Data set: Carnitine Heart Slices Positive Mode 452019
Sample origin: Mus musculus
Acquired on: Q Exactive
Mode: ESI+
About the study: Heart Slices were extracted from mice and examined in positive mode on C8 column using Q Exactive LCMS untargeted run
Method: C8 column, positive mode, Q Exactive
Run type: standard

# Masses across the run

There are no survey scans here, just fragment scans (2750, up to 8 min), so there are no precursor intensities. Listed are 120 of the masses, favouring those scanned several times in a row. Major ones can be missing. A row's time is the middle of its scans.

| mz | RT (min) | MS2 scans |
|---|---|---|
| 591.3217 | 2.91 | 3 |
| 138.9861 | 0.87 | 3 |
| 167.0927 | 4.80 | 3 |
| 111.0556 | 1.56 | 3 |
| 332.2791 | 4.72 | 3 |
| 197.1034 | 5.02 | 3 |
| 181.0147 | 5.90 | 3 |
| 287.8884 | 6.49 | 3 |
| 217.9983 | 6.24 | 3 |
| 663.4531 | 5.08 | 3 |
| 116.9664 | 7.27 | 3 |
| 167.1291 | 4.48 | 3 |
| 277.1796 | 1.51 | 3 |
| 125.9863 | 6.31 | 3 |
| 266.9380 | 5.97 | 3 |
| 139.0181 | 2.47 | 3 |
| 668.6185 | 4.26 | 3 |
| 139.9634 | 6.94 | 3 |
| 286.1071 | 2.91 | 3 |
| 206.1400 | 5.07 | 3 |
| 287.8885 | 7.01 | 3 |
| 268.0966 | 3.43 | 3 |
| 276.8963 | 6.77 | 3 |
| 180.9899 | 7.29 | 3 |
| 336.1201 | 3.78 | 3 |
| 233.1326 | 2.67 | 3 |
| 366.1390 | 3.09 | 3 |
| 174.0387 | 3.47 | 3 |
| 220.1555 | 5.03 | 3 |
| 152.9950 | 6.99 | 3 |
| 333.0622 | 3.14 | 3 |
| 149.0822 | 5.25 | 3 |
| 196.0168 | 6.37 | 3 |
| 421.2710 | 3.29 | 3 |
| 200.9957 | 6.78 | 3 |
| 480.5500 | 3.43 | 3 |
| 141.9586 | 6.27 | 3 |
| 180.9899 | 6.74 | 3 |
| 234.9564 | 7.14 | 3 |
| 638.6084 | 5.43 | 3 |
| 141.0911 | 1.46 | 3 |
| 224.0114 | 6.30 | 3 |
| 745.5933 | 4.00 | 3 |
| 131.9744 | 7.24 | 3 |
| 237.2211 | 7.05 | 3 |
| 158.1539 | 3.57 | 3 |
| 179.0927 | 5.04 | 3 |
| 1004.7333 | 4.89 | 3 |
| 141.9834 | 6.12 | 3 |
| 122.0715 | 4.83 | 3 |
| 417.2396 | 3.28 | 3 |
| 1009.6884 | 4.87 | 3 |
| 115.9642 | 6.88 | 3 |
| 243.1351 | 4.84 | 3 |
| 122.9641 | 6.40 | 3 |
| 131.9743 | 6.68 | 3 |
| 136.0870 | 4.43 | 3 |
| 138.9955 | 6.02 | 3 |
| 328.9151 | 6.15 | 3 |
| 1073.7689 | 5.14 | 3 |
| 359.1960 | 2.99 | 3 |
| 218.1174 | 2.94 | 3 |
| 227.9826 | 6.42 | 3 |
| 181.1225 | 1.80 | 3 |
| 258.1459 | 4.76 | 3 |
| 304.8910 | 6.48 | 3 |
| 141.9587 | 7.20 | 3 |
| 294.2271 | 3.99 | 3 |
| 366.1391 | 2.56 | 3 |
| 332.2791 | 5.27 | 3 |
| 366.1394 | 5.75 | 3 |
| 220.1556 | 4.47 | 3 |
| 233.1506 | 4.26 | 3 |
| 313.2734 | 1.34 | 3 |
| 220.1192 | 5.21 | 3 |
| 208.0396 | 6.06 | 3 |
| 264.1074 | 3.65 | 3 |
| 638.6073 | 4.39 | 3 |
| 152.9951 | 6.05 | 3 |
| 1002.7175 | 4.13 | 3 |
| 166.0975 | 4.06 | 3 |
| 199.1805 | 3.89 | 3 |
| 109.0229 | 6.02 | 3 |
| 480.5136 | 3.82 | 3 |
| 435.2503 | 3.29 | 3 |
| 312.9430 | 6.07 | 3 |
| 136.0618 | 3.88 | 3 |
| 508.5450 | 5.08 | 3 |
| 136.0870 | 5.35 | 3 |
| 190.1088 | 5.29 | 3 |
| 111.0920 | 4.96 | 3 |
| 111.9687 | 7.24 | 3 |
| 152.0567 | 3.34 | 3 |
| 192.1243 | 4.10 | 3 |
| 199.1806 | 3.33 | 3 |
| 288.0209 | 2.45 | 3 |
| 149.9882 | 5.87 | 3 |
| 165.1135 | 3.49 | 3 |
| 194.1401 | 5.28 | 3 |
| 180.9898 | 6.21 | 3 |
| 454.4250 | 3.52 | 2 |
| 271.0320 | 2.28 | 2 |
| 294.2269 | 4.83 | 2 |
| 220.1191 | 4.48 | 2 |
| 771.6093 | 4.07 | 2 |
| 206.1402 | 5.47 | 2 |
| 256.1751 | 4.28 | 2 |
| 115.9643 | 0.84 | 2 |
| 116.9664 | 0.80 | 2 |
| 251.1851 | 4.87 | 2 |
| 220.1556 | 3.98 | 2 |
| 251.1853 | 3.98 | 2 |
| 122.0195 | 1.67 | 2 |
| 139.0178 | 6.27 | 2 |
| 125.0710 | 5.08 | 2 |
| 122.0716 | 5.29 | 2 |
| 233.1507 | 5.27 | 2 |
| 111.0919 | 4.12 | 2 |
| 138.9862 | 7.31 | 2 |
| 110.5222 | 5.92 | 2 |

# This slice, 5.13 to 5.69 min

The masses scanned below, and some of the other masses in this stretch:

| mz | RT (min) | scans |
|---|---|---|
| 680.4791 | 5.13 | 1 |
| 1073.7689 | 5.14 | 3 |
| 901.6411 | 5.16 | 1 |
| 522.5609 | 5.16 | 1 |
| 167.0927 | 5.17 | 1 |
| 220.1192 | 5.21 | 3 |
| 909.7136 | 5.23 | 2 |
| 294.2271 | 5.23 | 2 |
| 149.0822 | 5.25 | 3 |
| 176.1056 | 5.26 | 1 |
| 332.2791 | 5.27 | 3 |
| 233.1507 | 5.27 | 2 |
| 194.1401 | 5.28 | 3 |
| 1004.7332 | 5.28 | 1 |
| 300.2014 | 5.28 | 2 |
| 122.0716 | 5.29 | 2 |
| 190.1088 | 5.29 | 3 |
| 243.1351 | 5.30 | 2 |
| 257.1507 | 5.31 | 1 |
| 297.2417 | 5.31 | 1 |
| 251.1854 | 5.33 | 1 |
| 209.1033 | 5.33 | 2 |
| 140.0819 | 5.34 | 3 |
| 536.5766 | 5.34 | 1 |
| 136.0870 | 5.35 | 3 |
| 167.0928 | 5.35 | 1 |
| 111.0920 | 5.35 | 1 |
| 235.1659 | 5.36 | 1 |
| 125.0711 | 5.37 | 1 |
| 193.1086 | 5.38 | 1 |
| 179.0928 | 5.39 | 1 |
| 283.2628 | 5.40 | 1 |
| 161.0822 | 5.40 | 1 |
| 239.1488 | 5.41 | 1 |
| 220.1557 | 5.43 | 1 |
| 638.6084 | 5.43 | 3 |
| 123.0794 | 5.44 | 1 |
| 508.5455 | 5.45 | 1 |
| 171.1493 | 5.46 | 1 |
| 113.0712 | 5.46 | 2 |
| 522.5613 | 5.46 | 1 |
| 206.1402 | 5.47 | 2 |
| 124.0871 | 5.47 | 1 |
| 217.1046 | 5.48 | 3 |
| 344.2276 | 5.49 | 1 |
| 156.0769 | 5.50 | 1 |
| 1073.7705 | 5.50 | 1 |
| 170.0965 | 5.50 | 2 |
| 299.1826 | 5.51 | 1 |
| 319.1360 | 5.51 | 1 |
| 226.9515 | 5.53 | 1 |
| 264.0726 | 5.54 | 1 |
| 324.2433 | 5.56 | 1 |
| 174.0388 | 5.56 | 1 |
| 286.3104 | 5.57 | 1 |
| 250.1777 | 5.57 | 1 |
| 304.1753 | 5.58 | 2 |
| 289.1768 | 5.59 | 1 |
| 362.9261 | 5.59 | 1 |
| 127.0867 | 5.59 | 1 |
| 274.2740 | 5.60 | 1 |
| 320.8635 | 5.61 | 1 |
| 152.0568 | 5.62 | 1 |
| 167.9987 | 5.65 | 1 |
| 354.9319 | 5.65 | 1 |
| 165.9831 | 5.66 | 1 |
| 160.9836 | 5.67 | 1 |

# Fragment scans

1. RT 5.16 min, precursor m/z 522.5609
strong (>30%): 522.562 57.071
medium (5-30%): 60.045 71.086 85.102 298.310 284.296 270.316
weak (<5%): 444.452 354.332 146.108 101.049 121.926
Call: Best ion formula, uncertain: C35H72NO+.
Assigned peaks: 57.071 C4H9+ | 60.045 C2H6NO+ | 71.086 C5H11+ | 85.102 C6H13+ | 270.316 C18H40N+ | 298.310 C19H40NO+ | 522.562 precursor

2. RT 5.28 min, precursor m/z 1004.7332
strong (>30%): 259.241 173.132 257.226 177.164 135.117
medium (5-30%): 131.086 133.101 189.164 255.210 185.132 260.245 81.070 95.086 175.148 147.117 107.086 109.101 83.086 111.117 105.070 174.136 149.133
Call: Best ion formula, uncertain: C65H98NO7+.
Assigned peaks: 81.070 C6H9+ | 83.086 C6H11+ | 95.086 C7H11+ | 105.070 C8H9+ | 107.086 C8H11+ | 109.101 C8H13+ | 111.117 C8H15+ | 131.086 C10H11+ | 133.101 C10H13+ | 135.117 C10H15+ | 147.117 C11H15+ | 149.133 C11H17+ | 173.132 C13H17+ | 175.148 C13H19+ | 177.164 C13H21+ | 185.132 C14H17+ | 189.164 C14H21+ | 255.210 C19H27+ | 257.226 C19H29+ | 259.241 C19H31+

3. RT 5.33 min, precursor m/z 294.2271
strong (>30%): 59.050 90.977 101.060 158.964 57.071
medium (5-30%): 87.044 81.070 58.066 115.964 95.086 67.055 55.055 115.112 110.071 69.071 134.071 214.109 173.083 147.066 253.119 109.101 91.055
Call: Best ion formula, uncertain: C14H32NO5+. Another ion of the same compound would help confirm this.
Assigned peaks: 55.055 C4H7+ | 57.071 C4H9+ | 59.050 C3H7O+ | 67.055 C5H7+ | 69.071 C5H9+ | 81.070 C6H9+ | 87.044 C4H7O2+ | 91.055 C7H7+ | 95.086 C7H11+ | 101.060 C5H9O2+ | 109.101 C8H13+ | 115.112 C7H15O+

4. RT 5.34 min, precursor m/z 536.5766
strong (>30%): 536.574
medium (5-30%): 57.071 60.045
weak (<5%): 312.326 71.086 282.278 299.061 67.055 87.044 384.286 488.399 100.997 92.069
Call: Best ion formula, uncertain: C36H74NO+.
Assigned peaks: 57.071 C4H9+ | 60.045 C2H6NO+ | 67.055 C5H7+ | 71.086 C5H11+ | 312.326 C20H42NO+ | 536.574 precursor

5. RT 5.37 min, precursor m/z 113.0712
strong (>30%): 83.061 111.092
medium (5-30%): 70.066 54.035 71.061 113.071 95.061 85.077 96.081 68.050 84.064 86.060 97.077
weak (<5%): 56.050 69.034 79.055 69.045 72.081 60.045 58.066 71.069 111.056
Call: Ion C5H9N2O+, likely [M+H]+ of C5H8N2O; structure open.
Assigned peaks: 54.035 C3H4N+ (loss of C2H5NO) | 68.050 C4H6N+ (loss of CH3NO) | 70.066 C4H8N+ (loss of HNCO) | 71.061 C3H7N2+ (loss of C2H2O) | 83.061 C4H7N2+ (loss of CH2O) | 85.077 C4H9N2+ (loss of CO) | 86.060 C4H8NO+ (loss of HCN) | 95.061 C5H7N2+ (loss of H2O) | 113.071 precursor
Candidates for C5H8N2O [M+H]+, with the chance of each: 2H-pyrimidin-1-ylmethanol, OCN1C=CC=NC1 (0.05) | 3-(2-oxoethylamino)propanenitrile, N#CCCNCC=O (0.05) | other (0.90)

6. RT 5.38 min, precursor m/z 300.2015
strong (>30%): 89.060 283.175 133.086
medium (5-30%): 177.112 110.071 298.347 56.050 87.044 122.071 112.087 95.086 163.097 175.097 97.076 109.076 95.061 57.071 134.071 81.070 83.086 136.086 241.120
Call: Best ion formula, uncertain: C12H30NO7+.
Assigned peaks: 57.071 C4H9+ | 81.070 C6H9+ | 83.086 C6H11+ | 87.044 C4H7O2+ | 89.060 C4H9O2+ | 95.086 C7H11+ | 133.086 C6H13O3+ | 163.097 C7H15O4+ | 283.175 C12H27O7+ (loss of NH3)

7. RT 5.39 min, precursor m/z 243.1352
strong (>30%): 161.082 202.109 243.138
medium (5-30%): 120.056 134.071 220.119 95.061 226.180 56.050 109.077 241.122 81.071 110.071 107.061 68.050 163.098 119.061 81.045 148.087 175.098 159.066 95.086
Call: Small ions: 163.098 C8H11N4+, 161.082 C8H9N4+, 159.066 C8H7N4+, 148.087 C8H10N3+, 134.071 C7H8N3+, 120.056 C6H6N3+, 110.071 C5H8N3+, 109.077 C6H9N2+, 107.061 C6H7N2+, 95.086 C7H11+, 95.061 C5H7N2+, 81.045 C4H5N2+. Formula candidates: C12H15N6+, score 0.33. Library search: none.

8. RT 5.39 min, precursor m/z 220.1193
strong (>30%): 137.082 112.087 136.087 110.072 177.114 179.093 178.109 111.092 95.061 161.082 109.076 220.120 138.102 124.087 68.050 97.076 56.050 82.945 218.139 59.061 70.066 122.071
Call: Best ion formula, uncertain: C10H14N5O+.
Assigned peaks: 56.050 C3H6N+ | 59.061 C2H7N2+ | 68.050 C4H6N+ | 70.066 C4H8N+ | 95.061 C5H7N2+ | 97.076 C5H9N2+ | 109.076 C6H9N2+ | 110.072 C5H8N3+ | 111.092 C6H11N2+ | 112.087 C5H10N3+ | 122.071 C6H8N3+ (loss of C4H6N2O) | 124.087 C6H10N3+ (loss of C4H4N2O) | 136.087 C7H10N3+ (loss of C3H4N2O) | 137.082 C6H9N4+ (loss of C4H5NO) | 138.102 C7H12N3+ (loss of C3H2N2O) | 161.082 C8H9N4+ (loss of C2H5NO) | 178.109 C8H12N5+ (loss of C2H2O) | 179.093 C8H11N4O+ (loss of C2H3N) | 220.120 precursor

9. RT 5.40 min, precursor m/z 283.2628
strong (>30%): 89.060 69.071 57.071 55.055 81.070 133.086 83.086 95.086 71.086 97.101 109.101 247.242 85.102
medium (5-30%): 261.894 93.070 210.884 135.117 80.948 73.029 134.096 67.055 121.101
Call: Ion C18H35O2+, likely [M+H]+ of C18H34O2; structure open.
Assigned peaks: 55.055 C4H7+ | 57.071 C4H9+ | 67.055 C5H7+ | 69.071 C5H9+ | 71.086 C5H11+ | 73.029 C3H5O2+ | 81.070 C6H9+ | 83.086 C6H11+ | 85.102 C6H13+ | 93.070 C7H9+ | 95.086 C7H11+ | 97.101 C7H13+ | 109.101 C8H13+ | 121.101 C9H13+ | 135.117 C10H15+ | 247.242 C18H31+ (loss of 2 H2O)

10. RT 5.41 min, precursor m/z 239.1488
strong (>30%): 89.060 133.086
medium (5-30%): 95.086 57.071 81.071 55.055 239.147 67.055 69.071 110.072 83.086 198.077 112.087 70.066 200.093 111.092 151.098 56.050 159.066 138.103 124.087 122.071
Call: [M+H]+ of C10H22O6; best candidate, uncertain: pentaethylene glycol, OCCOCCOCCOCCOCCO.
Assigned peaks: 55.055 C4H7+ | 57.071 C4H9+ | 67.055 C5H7+ | 69.071 C5H9+ | 81.071 C6H9+ | 83.086 C6H11+ | 89.060 C4H9O2+ | 95.086 C7H11+ | 133.086 C6H13O3+ | 151.098 C6H15O4+ (loss of C4H8O2) | 159.066 C7H11O4+ | 239.147 precursor
Candidates for C10H22O6 [M+H]+, with the chance of each: pentaethylene glycol, OCCOCCOCCOCCOCCO (0.52) | other (0.48)

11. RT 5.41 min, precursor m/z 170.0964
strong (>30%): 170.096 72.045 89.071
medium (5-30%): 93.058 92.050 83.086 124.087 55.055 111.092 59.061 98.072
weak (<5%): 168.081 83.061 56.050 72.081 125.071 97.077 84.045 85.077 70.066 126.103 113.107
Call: Composition C12H12N+; not identified further.

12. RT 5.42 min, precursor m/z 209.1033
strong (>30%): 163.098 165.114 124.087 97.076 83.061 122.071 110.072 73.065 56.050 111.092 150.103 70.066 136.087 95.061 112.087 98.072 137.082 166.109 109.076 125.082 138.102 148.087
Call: Best ion formula, uncertain: C9H13N4O2+. This scan alone may not settle the call.
Assigned peaks: 56.050 C3H6N+ | 70.066 C4H8N+ | 73.065 C4H9O+ | 83.061 C4H7N2+ | 95.061 C5H7N2+ | 97.076 C5H9N2+ | 98.072 C4H8N3+ | 109.076 C6H9N2+ | 110.072 C5H8N3+ (loss of C4H5NO2) | 111.092 C6H11N2+ (loss of C3H2N2O2) | 112.087 C5H10N3+ (loss of C4H3NO2) | 122.071 C6H8N3+ (loss of C3H5NO2) | 124.087 C6H10N3+ (loss of C3H3NO2) | 125.082 C5H9N4+ (loss of C4H4O2) | 136.087 C7H10N3+ (loss of C2H3NO2) | 137.082 C6H9N4+ (loss of C3H4O2) | 138.102 C7H12N3+ (loss of C2HNO2) | 148.087 C8H10N3+ (loss of CH3NO2) | 150.103 C8H12N3+ (loss of CHNO2) | 163.098 C8H11N4+ (loss of CH2O2) | 165.114 C8H13N4+ (loss of CO2)

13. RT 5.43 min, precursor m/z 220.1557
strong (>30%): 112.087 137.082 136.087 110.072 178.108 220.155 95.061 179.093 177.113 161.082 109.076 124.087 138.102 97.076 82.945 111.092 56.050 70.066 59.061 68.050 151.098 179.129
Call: Best ion formula, uncertain: C11H18N5+.
Assigned peaks: 56.050 C3H6N+ | 59.061 C2H7N2+ | 68.050 C4H6N+ | 70.066 C4H8N+ | 95.061 C5H7N2+ | 97.076 C5H9N2+ | 109.076 C6H9N2+ | 110.072 C5H8N3+ | 111.092 C6H11N2+ | 112.087 C5H10N3+ | 124.087 C6H10N3+ (loss of C5H8N2) | 136.087 C7H10N3+ (loss of C4H8N2) | 137.082 C6H9N4+ (loss of C5H9N) | 138.102 C7H12N3+ (loss of C4H6N2) | 151.098 C7H11N4+ (loss of C4H7N) | 161.082 C8H9N4+ (loss of C3H9N) | 178.108 C8H12N5+ (loss of C3H6) | 179.129 C9H15N4+ (loss of C2H3N) | 220.155 precursor

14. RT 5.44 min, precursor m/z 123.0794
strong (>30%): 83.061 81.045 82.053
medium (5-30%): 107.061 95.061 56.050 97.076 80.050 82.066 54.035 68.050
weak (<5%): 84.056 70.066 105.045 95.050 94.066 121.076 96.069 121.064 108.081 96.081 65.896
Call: Small ions: 107.061 C6H7N2+, 95.061 C5H7N2+, 83.061 C4H7N2+, 82.066 C5H8N+. Formula: undetermined. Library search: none.

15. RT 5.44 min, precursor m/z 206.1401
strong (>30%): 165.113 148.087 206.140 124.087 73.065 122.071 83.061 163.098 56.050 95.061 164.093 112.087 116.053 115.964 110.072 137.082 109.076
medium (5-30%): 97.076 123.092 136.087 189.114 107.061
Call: Composition C10H16N5+; not identified further. This scan alone may not settle the call.
Assigned peaks: 56.050 C3H6N+ | 83.061 C4H7N2+ | 95.061 C5H7N2+ | 97.076 C5H9N2+ | 107.061 C6H7N2+ (loss of C4H9N3) | 109.076 C6H9N2+ (loss of C4H7N3) | 110.072 C5H8N3+ (loss of C5H8N2) | 112.087 C5H10N3+ (loss of C5H6N2) | 122.071 C6H8N3+ (loss of C4H8N2) | 123.092 C7H11N2+ (loss of C3H5N3) | 124.087 C6H10N3+ (loss of C4H6N2) | 136.087 C7H10N3+ (loss of C3H6N2) | 137.082 C6H9N4+ (loss of C4H7N) | 148.087 C8H10N3+ (loss of C2H6N2) | 163.098 C8H11N4+ (loss of C2H5N) | 164.093 C7H10N5+ (loss of C3H6) | 165.113 C8H13N4+ (loss of C2H3N) | 189.114 C10H13N4+ (loss of NH3) | 206.140 precursor

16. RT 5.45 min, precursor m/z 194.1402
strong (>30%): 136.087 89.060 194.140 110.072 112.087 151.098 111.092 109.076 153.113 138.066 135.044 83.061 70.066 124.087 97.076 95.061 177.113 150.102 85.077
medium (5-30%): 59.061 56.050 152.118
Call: Best ion formula, uncertain: C9H16N5+.
Assigned peaks: 56.050 C3H6N+ | 59.061 C2H7N2+ | 70.066 C4H8N+ | 83.061 C4H7N2+ | 85.077 C4H9N2+ | 95.061 C5H7N2+ (loss of C4H9N3) | 97.076 C5H9N2+ (loss of C4H7N3) | 109.076 C6H9N2+ (loss of C3H7N3) | 110.072 C5H8N3+ (loss of C4H8N2) | 111.092 C6H11N2+ (loss of C3H5N3) | 112.087 C5H10N3+ (loss of C4H6N2) | 124.087 C6H10N3+ (loss of C3H6N2) | 136.087 C7H10N3+ (loss of C2H6N2) | 150.102 C8H12N3+ (loss of CH4N2) | 151.098 C7H11N4+ (loss of C2H5N) | 152.118 C8H14N3+ (loss of CH2N2) | 153.113 C7H13N4+ (loss of C2H3N) | 194.140 precursor

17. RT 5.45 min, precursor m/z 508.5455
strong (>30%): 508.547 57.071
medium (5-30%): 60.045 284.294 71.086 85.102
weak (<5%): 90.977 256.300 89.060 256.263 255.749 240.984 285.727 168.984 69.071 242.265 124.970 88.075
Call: Ion C34H70NO+, likely [M+H]+ of C34H69NO; structure open.
Assigned peaks: 57.071 C4H9+ | 60.045 C2H6NO+ | 69.071 C5H9+ | 71.086 C5H11+ | 85.102 C6H13+ | 88.075 C4H10NO+ | 256.263 C16H34NO+ | 256.300 C17H38N+ | 284.294 C18H38NO+ | 508.547 precursor
Candidates for C34H69NO [M+H]+, with the chance of each: CCCCCCCCCCCCCCCCCCCCCCCCCCCCCCCCNC(C)=O (in silico) (0.14) | N,N-dihexadecylacetamide, CCCCCCCCCCCCCCCCN(CCCCCCCCCCCCCCCC)C(C)=O (0.13) | other (0.73)

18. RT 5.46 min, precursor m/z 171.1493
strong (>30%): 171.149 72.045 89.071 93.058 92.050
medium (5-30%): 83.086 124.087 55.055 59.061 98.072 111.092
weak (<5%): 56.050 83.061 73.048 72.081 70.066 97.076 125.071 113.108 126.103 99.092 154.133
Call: Ion C9H19N2O+, likely [M+H]+ of C9H18N2O; structure open.
Assigned peaks: 55.055 C4H7+ | 56.050 C3H6N+ | 59.061 C2H7N2+ | 72.045 C3H6NO+ (loss of C6H13N) | 72.081 C4H10N+ (loss of C5H9NO) | 83.061 C4H7N2+ (loss of C5H12O) | 83.086 C6H11+ (loss of C3H8N2O) | 89.071 C3H9N2O+ (loss of C6H10) | 92.050 C6H6N+ | 93.058 C6H7N+• | 111.092 C6H11N2+ (loss of C3H8O) | 171.149 precursor
Candidates for C9H18N2O [M+H]+, with the chance of each: 3-Cyclohexyl-1,1-dimethylurea, CN(C)C(=O)NC1CCCCC1 (0.35) | other (0.65)

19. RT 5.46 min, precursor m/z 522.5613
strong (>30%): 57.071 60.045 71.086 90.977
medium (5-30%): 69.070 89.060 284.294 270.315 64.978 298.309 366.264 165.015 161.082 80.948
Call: Small ions: 161.082 C8H9N4+, 89.060 C4H9O2+, 69.070 C5H9+. Often a marker: 89.060 (polyethylene glycol unit); isomers are possible. Formula: undetermined. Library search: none.

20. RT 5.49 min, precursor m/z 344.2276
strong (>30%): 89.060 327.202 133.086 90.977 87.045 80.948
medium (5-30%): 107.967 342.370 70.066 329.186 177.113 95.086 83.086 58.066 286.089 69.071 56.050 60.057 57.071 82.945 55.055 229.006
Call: Likely heptaethylene glycol, OCCOCCOCCOCCOCCOCCOCCO (C14H30O8, [M+NH4]+).
Assigned peaks: 55.055 C4H7+ | 57.071 C4H9+ | 69.071 C5H9+ | 83.086 C6H11+ | 87.045 C4H7O2+ | 89.060 C4H9O2+ (piece *CCOCCO) | 95.086 C7H11+ | 133.086 C6H13O3+ (piece *CCOCCOCCO) | 177.113 C8H17O4+ (piece *CCOCCOCCOCCO) | 327.202 C14H31O8+ (loss of NH3)
Candidates for C14H30O8 [M+NH4]+, with the chance of each: heptaethylene glycol, OCCOCCOCCOCCOCCOCCOCCO (0.72) | other (0.28)

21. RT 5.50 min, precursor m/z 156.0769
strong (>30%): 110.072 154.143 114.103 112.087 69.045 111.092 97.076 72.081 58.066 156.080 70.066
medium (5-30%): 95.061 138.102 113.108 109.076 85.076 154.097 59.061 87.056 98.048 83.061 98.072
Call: [M+H]+ of C6H9N3O2; best candidate, uncertain: histidine, NC(Cc1c[nH]cn1)C(=O)O.
Assigned peaks: 58.066 C3H8N+ (loss of C3H2N2O2) | 59.061 C2H7N2+ (loss of C4H3NO2) | 69.045 C3H5N2+ (loss of C3H5NO2) | 70.066 C4H8N+ (loss of C2H2N2O2) | 72.081 C4H10N+ (loss of C2N2O2) | 83.061 C4H7N2+ (loss of C2H3NO2) | 85.076 C4H9N2+ (loss of C2HNO2) | 87.056 C3H7N2O+ (loss of C3H3NO) | 95.061 C5H7N2+ (loss of CH3NO2) | 97.076 C5H9N2+ (loss of CHNO2) | 98.072 C4H8N3+ (loss of C2H2O2) | 110.072 C5H8N3+ (loss of CH2O2) | 112.087 C5H10N3+ (loss of CO2)
Candidates for C6H9N3O2 [M+H]+, with the chance of each: histidine, NC(Cc1c[nH]cn1)C(=O)O (0.60) | other (0.40)

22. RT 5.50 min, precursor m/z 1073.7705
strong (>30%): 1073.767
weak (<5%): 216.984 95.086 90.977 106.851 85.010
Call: Reads as siloxane background ion. This scan alone may not settle the call.

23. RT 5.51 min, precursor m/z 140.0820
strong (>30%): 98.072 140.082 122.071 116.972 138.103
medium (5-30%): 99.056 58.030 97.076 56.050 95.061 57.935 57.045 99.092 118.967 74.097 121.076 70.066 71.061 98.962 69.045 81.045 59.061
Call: Ion C6H10N3O+, likely [M+H]+ of C6H9N3O; structure open.
Assigned peaks: 56.050 C3H6N+ (loss of C3H4N2O) | 57.045 C2H5N2+ (loss of C4H5NO) | 58.030 C2H4NO+ (loss of C4H6N2) | 59.061 C2H7N2+ (loss of C4H3NO) | 69.045 C3H5N2+ (loss of C3H5NO) | 70.066 C4H8N+ (loss of C2H2N2O) | 71.061 C3H7N2+ (loss of C3H3NO) | 81.045 C4H5N2+ (loss of C2H5NO) | 95.061 C5H7N2+ (loss of CH3NO) | 97.076 C5H9N2+ (loss of HNCO) | 98.072 C4H8N3+ (loss of C2H2O) | 99.056 C4H7N2O+ (loss of C2H3N) | 122.071 C6H8N3+ (loss of H2O) | 140.082 precursor

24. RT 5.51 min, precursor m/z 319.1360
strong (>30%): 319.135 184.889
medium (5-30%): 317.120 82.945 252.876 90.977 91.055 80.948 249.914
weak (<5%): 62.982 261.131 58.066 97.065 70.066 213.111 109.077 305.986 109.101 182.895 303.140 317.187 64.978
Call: Small ions: 97.065 C6H9O+, 91.055 C7H7+. Often a marker: 91.055 (benzyl or tropylium); isomers are possible. Formula: undetermined. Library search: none.

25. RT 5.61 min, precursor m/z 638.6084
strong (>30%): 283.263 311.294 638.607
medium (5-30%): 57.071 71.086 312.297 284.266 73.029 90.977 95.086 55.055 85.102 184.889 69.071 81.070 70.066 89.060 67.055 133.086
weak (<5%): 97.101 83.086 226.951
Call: Composition C40H80NO4+; not identified further.
Assigned peaks: 55.055 C4H7+ | 57.071 C4H9+ | 67.055 C5H7+ | 69.071 C5H9+ | 71.086 C5H11+ | 73.029 C3H5O2+ | 81.070 C6H9+ | 83.086 C6H11+ | 85.102 C6H13+ | 95.086 C7H11+ | 97.101 C7H13+ | 283.263 C18H35O2+ | 311.294 C20H39O2+ | 638.607 precursor

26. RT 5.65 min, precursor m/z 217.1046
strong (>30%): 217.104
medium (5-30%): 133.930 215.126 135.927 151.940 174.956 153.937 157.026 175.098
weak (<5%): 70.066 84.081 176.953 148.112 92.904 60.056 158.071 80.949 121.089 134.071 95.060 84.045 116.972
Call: Small ions: 134.071 C7H8N3+, 95.060 C5H7N2+, 84.081 C5H10N+, 84.045 C4H6NO+. Often a marker: 84.081 (lysine or pipecolate immonium), 84.045 (glutamate or glutamine fragment); isomers are possible. Formula: undetermined. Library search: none.

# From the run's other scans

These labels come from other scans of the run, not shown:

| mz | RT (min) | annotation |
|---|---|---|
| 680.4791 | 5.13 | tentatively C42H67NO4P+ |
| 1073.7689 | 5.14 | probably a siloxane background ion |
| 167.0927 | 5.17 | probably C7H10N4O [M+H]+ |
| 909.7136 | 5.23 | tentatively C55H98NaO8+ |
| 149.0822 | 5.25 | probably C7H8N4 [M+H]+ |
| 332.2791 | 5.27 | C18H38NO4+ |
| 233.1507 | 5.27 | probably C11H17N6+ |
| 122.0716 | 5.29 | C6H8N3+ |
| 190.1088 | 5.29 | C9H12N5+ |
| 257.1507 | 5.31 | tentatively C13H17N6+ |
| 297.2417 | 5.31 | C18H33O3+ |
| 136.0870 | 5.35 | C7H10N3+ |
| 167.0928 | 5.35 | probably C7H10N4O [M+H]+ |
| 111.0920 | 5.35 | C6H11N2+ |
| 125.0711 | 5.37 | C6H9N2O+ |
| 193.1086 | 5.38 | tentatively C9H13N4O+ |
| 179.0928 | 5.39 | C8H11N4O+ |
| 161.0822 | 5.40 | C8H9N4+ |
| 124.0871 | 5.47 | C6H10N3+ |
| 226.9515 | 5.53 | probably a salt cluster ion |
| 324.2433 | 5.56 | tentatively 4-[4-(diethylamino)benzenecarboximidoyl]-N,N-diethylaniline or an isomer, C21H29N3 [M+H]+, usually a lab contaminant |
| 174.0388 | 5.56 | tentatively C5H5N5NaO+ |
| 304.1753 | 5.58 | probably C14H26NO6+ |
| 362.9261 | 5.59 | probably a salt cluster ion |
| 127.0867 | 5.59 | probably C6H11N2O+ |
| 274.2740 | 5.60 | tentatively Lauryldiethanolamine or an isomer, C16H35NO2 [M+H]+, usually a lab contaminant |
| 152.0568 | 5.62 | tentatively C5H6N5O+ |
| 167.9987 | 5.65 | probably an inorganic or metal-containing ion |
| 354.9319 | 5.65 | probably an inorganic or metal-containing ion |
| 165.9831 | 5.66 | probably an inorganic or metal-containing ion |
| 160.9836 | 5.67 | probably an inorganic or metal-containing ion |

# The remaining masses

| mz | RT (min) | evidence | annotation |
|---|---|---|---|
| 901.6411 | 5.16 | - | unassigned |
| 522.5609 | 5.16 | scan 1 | tentatively C35H72NO+ |
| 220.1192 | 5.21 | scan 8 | tentatively C10H14N5O+ |
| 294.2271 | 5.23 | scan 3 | tentatively C14H32NO5+ |
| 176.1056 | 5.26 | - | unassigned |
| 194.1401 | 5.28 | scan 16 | tentatively C9H16N5+ |
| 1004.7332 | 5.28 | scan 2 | tentatively C65H98NO7+ |
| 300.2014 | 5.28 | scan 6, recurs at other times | tentatively C12H30NO7+ (perhaps background, or a peak's tail) |
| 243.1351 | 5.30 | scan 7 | unassigned |
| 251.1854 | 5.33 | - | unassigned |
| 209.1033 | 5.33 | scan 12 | tentatively C9H13N4O2+ |
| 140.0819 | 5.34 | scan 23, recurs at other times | probably C6H9N3O [M+H]+ (perhaps background, or a peak's tail) |
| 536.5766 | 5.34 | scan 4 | tentatively C36H74NO+ |
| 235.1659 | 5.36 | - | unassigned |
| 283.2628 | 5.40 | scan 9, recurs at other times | probably C18H34O2 [M+H]+ (perhaps background, or a peak's tail) |
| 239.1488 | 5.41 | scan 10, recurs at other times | tentatively pentaethylene glycol, C10H22O6 [M+H]+, usually a lab contaminant (perhaps background, or a peak's tail) |
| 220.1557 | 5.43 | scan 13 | tentatively C11H18N5+ |
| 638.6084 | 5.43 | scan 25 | C40H80NO4+ |
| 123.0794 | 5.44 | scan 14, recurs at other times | unassigned (perhaps background, or a peak's tail) |
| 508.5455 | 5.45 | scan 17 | probably C34H69NO [M+H]+ |
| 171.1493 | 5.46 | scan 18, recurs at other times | probably C9H18N2O [M+H]+ (perhaps background, or a peak's tail) |
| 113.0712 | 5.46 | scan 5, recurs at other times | probably C5H8N2O [M+H]+ (perhaps background, or a peak's tail) |
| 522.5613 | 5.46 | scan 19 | unassigned |
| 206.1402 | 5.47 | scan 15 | probably C10H16N5+ |
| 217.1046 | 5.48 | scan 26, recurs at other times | unassigned (perhaps background, or a peak's tail) |
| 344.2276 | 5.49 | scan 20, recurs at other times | likely heptaethylene glycol, C14H30O8 [M+NH4]+, usually a lab contaminant (perhaps background, or a peak's tail) |
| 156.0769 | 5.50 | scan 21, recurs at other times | tentatively histidine, C6H9N3O2 [M+H]+ (perhaps background, or a peak's tail) |
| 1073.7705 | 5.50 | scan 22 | probably a siloxane background ion |
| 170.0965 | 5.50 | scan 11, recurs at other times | probably C12H12N+ (perhaps background, or a peak's tail) |
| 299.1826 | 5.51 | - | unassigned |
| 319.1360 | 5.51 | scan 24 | unassigned |
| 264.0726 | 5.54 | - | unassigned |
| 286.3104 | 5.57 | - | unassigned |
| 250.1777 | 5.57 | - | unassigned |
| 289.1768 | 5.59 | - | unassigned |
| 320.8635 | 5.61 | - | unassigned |